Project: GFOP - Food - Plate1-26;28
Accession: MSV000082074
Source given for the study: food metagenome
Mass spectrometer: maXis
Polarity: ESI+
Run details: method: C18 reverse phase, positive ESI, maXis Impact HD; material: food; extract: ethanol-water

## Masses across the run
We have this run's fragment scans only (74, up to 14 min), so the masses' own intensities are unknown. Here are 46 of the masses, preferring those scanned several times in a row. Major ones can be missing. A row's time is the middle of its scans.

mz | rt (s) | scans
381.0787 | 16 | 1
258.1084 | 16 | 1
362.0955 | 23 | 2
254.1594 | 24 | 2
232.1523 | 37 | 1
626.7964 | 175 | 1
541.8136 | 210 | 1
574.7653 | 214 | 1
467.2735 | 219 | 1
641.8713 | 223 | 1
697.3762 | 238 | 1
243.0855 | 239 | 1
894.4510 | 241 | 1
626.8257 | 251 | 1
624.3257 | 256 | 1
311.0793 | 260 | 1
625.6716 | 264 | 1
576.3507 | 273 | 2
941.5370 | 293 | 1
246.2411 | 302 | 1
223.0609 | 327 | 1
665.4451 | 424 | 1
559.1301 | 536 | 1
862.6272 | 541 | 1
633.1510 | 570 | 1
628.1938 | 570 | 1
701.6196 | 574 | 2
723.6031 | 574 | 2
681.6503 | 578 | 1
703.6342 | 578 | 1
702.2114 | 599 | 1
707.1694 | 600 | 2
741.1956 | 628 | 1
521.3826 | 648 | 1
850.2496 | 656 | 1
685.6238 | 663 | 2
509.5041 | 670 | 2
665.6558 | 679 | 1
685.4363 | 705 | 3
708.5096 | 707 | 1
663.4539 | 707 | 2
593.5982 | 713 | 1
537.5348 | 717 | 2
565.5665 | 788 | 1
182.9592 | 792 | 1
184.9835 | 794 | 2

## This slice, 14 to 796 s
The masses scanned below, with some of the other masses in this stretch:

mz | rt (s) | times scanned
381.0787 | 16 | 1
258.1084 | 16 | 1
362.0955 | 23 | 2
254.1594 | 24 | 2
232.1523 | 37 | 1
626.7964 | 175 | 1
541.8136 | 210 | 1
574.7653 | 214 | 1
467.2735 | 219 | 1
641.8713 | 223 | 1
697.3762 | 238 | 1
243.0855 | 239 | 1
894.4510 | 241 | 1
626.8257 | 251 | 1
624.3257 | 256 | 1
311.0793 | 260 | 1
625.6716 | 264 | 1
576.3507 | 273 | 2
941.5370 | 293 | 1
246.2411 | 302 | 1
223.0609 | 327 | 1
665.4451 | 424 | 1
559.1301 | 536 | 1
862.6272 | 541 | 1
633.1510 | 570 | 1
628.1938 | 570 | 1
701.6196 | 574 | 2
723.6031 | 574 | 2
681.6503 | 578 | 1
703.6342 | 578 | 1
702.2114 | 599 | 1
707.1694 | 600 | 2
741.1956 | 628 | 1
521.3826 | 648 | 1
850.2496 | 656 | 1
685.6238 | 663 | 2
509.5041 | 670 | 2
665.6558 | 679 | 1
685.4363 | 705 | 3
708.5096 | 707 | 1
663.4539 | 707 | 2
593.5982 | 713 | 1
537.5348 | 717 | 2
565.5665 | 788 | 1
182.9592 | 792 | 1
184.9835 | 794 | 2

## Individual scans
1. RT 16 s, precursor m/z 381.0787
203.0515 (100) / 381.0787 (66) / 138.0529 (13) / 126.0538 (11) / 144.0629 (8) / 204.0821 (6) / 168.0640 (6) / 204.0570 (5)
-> The ion is C15H18NaO10+. This scan alone may not settle the call. Confidence 0.92.
Annotated peaks: 203.0515: C6H12NaO6+; 381.0787: C15H18NaO10+ precursor

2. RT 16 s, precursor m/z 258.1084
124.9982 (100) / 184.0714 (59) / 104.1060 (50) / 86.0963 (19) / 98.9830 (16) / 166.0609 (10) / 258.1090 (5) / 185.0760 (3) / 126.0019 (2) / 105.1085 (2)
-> Best ion formula, uncertain: C8H21NO6P+. This scan alone may not settle the call. Much of the strong signal is not assigned to this ion.

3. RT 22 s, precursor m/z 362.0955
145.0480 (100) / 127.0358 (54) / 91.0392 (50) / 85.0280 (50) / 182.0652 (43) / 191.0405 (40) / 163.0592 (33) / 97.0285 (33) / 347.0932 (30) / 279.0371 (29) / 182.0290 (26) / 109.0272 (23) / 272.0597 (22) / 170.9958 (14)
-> Best ion formula, uncertain: C14H17N3NaO7+. Another ion of the same compound would help confirm this. Confidence 0.73.
Annotated peaks: 85.0280: C4H5O2+; 91.0392: C3H7O3+; 97.0285: C5H5O2+; 109.0272: C4H3N3O+•; 163.0592: C6H11O5+; 182.0290: C4H8NO7+; 182.0652: C5H12NO6+

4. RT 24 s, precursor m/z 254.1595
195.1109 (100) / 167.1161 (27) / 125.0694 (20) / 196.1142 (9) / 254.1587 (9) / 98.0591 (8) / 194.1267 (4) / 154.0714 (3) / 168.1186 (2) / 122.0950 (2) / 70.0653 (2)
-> Tentatively Verpacamide A, NC(N)=NCCCC1NC(=O)C2CCCN2C1=O or a related isomer (C11H19N5O2, [M+H]+). Confidence 0.68. Class: Carboxylic acids and derivatives.
Annotated peaks: 98.0591: C5H8NO+; 167.1161: C7H13N5+•; 195.1109: C8H13N5O+•; 254.1587: C11H20N5O2+ precursor

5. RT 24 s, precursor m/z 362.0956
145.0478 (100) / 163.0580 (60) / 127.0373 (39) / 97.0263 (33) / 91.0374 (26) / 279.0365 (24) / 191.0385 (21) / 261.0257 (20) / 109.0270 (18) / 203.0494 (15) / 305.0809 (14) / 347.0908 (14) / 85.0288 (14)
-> Best ion formula, uncertain: C14H17N3NaO7+. Another ion of the same compound would help confirm this. Confidence 0.70.
Annotated peaks: 85.0288: C4H5O2+; 97.0263: C3H6NaO2+; 127.0373: C4H8NaO3+; 145.0478: C4H10NaO4+

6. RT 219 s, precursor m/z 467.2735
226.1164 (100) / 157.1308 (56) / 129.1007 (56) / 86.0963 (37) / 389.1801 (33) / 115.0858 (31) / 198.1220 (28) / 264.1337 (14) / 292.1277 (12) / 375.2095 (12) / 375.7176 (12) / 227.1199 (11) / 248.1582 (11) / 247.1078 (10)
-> Fragments with one fitting formula: 115.0858 C5H11N2O+, 86.0963 C5H12N+. Commonly read as 86.0963 (leucine or isoleucine immonium), though other structures fit. Formula: undetermined. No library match.

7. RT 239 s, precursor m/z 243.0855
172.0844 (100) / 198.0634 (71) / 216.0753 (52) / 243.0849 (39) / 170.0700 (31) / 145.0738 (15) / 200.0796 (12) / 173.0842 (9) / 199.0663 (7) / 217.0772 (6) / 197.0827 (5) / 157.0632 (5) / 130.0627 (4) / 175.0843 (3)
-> Best ion formula, uncertain: C11H15O6+. The call may need more than this one scan. Much of the strong signal is not assigned to this ion.

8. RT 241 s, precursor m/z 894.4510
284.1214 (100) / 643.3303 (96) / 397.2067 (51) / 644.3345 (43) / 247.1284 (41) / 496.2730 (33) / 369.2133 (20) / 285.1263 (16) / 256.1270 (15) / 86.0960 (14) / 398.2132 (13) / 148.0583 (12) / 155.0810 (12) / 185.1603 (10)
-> Fragments with one fitting formula: 86.0960 C5H12N+. Formula: undetermined. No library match.

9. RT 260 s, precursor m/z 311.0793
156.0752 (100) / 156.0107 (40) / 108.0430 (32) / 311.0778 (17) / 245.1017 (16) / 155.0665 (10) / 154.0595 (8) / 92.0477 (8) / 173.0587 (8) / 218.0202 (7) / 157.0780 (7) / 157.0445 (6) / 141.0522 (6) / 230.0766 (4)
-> Likely Sulfadimethoxine, COc1cc(NS(=O)(=O)c2ccc(N)cc2)nc(OC)n1 (C12H14N4O4S, [M+H]+).

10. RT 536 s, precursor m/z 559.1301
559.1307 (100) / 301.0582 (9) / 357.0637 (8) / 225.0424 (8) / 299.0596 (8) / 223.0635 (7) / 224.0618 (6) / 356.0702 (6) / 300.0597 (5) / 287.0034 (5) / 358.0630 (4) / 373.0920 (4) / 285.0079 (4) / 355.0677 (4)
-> Likely siloxane background ion. This scan alone may not settle the call. Confidence 0.93.

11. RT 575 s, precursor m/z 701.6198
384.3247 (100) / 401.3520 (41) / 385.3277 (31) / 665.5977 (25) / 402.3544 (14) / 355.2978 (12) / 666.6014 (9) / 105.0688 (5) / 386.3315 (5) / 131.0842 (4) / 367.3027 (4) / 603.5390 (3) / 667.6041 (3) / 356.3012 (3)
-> Best ion formula, uncertain: C44H81N2O4+. Confidence 0.67. Class: Fatty Acyls.
Chance of each structure for C44H80N2O4 [M+H]+: 0.28 CCCCCCC(O)CCCCCCCCCCC(=O)NCc1cccc(CNC(=O)CCCCCCCCCCC(O)CCCCCC)c1; 0.17 CCCCCCC(O)CCCCCCCCCCC(=O)NCc1ccc(CNC(=O)CCCCCCCCCCC(O)CCCCCC)cc1; 0.03 CCCCCCCC(O)CCCCCCCCCC(=O)NCc1cccc(CNC(=O)CCCCCCCCCC(O)CCCCCCC)c1; 0.52 other
Annotated peaks: 105.0688: C8H9+; 384.3247: C26H42NO+; 401.3520: C26H45N2O+; 665.5977: C44H77N2O2+

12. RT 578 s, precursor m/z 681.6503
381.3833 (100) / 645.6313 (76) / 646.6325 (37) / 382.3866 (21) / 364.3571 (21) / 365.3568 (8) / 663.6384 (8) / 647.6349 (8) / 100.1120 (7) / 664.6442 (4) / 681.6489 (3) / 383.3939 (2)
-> Tentatively CCCCCCC(O)CCCCCCCCCCC(=O)NCCCCCCNC(=O)CCCCCCCCCCC(O)CCCCCC or a related isomer (C42H84N2O4, [M+H]+). Confidence 0.51. Class: Fatty Acyls.
Annotated peaks: 100.1120: C6H14N+; 364.3571: C24H46NO+; 381.3833: C24H49N2O+; 645.6313: C42H81N2O2+; 663.6384: C42H83N2O3+; 681.6489: C42H85N2O4+ precursor

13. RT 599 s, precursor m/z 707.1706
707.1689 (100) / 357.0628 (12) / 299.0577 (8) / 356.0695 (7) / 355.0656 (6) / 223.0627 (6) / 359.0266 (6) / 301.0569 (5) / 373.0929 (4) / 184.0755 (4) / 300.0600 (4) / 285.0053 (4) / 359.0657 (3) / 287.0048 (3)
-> Likely siloxane background ion. This scan alone may not settle the call. Confidence 0.93.

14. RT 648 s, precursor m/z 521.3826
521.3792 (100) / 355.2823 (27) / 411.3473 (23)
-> Likely formula C29H54O6 ([M+Na]+, ion C29H54NaO6+). Confidence 0.92. Class: Glycerolipids. This scan alone may not settle the call.
Annotated peaks: 411.3473: C25H47O4+; 521.3792: C29H54NaO6+ precursor

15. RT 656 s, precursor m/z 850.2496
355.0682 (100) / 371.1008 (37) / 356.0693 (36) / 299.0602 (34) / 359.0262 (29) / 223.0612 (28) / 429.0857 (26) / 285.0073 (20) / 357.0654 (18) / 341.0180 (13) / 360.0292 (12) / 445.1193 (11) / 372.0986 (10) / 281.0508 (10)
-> Likely siloxane background ion. Confidence 0.95.

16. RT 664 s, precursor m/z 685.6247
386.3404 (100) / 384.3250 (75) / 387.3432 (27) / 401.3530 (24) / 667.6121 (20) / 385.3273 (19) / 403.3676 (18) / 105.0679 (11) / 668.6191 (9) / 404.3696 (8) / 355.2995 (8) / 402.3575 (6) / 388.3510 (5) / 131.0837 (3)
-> Best ion formula, uncertain: C44H81N2O3+. Confidence 0.59.
Chance of each structure for C44H80N2O3 [M+H]+: 0.26 CCCCCCCCCCCCCCCCCC(=O)NCc1cccc(CNC(=O)CCCCCCCCCCC(O)CCCCCC)c1; 0.74 other
Annotated peaks: 355.2995: C25H39O+; 384.3250: C26H42NO+; 386.3404: C26H44NO+; 401.3530: C26H45N2O+; 403.3676: C26H47N2O+; 667.6121: C44H79N2O2+

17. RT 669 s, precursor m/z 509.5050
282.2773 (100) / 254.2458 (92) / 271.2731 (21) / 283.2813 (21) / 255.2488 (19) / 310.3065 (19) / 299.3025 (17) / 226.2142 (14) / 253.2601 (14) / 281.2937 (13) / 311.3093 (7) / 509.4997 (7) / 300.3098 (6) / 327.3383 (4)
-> The ion is C32H65N2O2+. This scan alone may not settle the call.

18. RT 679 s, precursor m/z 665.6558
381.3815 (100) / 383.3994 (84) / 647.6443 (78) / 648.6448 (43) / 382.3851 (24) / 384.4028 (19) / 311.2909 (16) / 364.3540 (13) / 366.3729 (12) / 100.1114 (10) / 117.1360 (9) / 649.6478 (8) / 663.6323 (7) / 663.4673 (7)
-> Precursor loses H2O to 647.6443. Candidate ion formulas, none certain: C42H85N2O3+, score 0.89. Top candidate: [M+H]+ of C42H84N2O3. Under C42H85N2O3+: assigned ions: 647.6443 C42H83N2O2+, 383.3994 C24H51N2O+, 381.3815 C24H49N2O+, 366.3729 C24H48NO+, 100.1114 C6H14N+. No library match.

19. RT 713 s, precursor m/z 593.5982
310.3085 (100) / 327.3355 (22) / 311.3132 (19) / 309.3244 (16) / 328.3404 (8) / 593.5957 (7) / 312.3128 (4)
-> Likely CCCCCCCCCCCCCCCCCC(=O)NCCNC(=O)CCCCCCCCCCCCCCCCC or a close isomer (C38H76N2O2, [M+H]+). Confidence 0.75. Class: Fatty Acyls.
Annotated peaks: 309.3244: C20H41N2+; 310.3085: C20H40NO+; 327.3355: C20H43N2O+; 593.5957: C38H77N2O2+ precursor

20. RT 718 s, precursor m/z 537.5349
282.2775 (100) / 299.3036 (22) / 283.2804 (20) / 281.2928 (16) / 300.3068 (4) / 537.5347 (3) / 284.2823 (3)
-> Tentatively N-[2-(hexadecanoylamino)ethyl]hexadecanamide, CCCCCCCCCCCCCCCC(=O)NCCNC(=O)CCCCCCCCCCCCCCC or a related isomer (C34H68N2O2, [M+H]+). Confidence 0.68. Class: Fatty Acyls.
Annotated peaks: 282.2775: C18H36NO+; 299.3036: C18H39N2O+; 537.5347: C34H69N2O2+ precursor

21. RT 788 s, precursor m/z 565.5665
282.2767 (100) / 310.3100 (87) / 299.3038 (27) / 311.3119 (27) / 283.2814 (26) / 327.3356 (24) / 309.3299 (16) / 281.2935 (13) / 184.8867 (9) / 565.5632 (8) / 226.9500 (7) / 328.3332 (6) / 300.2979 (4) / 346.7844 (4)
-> Best ion formula, uncertain: C36H73N2O2+. The call may need more than this one scan.

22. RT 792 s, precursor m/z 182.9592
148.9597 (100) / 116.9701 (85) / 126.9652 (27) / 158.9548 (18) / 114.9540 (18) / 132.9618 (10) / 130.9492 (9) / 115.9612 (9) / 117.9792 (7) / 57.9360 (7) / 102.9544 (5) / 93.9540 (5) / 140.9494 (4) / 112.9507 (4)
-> Likely inorganic or metal-containing ion. Confidence 0.80.

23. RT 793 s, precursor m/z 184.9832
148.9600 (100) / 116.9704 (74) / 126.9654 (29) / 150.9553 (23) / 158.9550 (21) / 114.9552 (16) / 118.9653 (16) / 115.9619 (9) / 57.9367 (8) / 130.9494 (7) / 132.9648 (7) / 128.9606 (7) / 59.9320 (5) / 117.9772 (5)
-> Likely inorganic or metal-containing ion. Confidence 0.80.

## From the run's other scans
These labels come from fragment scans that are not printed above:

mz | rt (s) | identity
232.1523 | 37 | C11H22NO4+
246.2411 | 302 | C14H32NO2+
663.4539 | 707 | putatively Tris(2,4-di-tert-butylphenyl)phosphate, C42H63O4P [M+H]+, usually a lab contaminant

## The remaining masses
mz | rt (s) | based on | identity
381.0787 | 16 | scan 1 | probably C15H18NaO10+
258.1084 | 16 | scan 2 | tentatively C8H21NO6P+ (the spectrum may be mixed)
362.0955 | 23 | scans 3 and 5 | tentatively C14H17N3NaO7+
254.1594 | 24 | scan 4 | tentatively Verpacamide A or an isomer, C11H19N5O2 [M+H]+
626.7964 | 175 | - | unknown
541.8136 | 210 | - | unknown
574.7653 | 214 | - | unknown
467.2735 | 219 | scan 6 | unknown
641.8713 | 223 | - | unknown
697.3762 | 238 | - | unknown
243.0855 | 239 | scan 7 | tentatively C11H15O6+ (the spectrum may be mixed)
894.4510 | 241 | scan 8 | unknown
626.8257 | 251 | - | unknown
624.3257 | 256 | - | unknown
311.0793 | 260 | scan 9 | likely Sulfadimethoxine, C12H14N4O4S [M+H]+, often an added standard
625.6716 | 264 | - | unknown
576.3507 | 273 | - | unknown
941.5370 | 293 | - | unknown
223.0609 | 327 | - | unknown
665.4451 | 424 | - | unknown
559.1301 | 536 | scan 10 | probably a siloxane background ion
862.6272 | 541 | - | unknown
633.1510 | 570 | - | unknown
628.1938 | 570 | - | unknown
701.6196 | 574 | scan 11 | tentatively C44H81N2O4+
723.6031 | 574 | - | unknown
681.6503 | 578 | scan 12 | tentatively CCCCCCC(O)CCCCCCCCCCC(=O)NCCCCCCNC(=O)CCCCCCCCCCC(O)CCCCCC or an isomer, C42H84N2O4 [M+H]+, usually a lab contaminant
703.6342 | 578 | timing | probably [M+Na]+ of the molecule that gives 681.6503 (C42H84N2O4), usually a lab contaminant
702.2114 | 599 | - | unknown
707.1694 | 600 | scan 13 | probably a siloxane background ion
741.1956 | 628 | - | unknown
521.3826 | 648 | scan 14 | probably C29H54O6 [M+Na]+
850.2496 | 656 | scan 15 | probably a siloxane background ion
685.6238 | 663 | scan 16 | tentatively C44H81N2O3+
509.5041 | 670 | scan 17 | probably C32H65N2O2+
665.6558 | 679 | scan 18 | unknown
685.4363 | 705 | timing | probably [M+Na]+ of the molecule that gives 663.4539 (putatively Tris(2,4-di-tert-butylphenyl)phosphate), usually a lab contaminant
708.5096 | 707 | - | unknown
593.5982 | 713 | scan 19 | likely CCCCCCCCCCCCCCCCCC(=O)NCCNC(=O)CCCCCCCCCCCCCCCCC or an isomer, C38H76N2O2 [M+H]+, usually a lab contaminant
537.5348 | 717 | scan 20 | tentatively N-[2-(hexadecanoylamino)ethyl]hexadecanamide or an isomer, C34H68N2O2 [M+H]+, usually a lab contaminant
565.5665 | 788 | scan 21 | tentatively C36H73N2O2+
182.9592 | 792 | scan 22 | probably an inorganic or metal-containing ion
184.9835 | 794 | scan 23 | probably an inorganic or metal-containing ion

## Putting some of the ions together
- At 578 s, 2 masses probably come from one molecule, tentatively CCCCCCC(O)CCCCCCCCCCC(=O)NCCCCCCNC(=O)CCCCCCCCCCC(O)CCCCCC or an isomer (C42H84N2O4), usually a lab contaminant: 681.6503 [M+H]+ and 703.6342 [M+Na]+.
- At 707 s, 2 masses probably come from one molecule, putatively Tris(2,4-di-tert-butylphenyl)phosphate (C42H63O4P), usually a lab contaminant: 663.4539 [M+H]+ and 685.4363 [M+Na]+.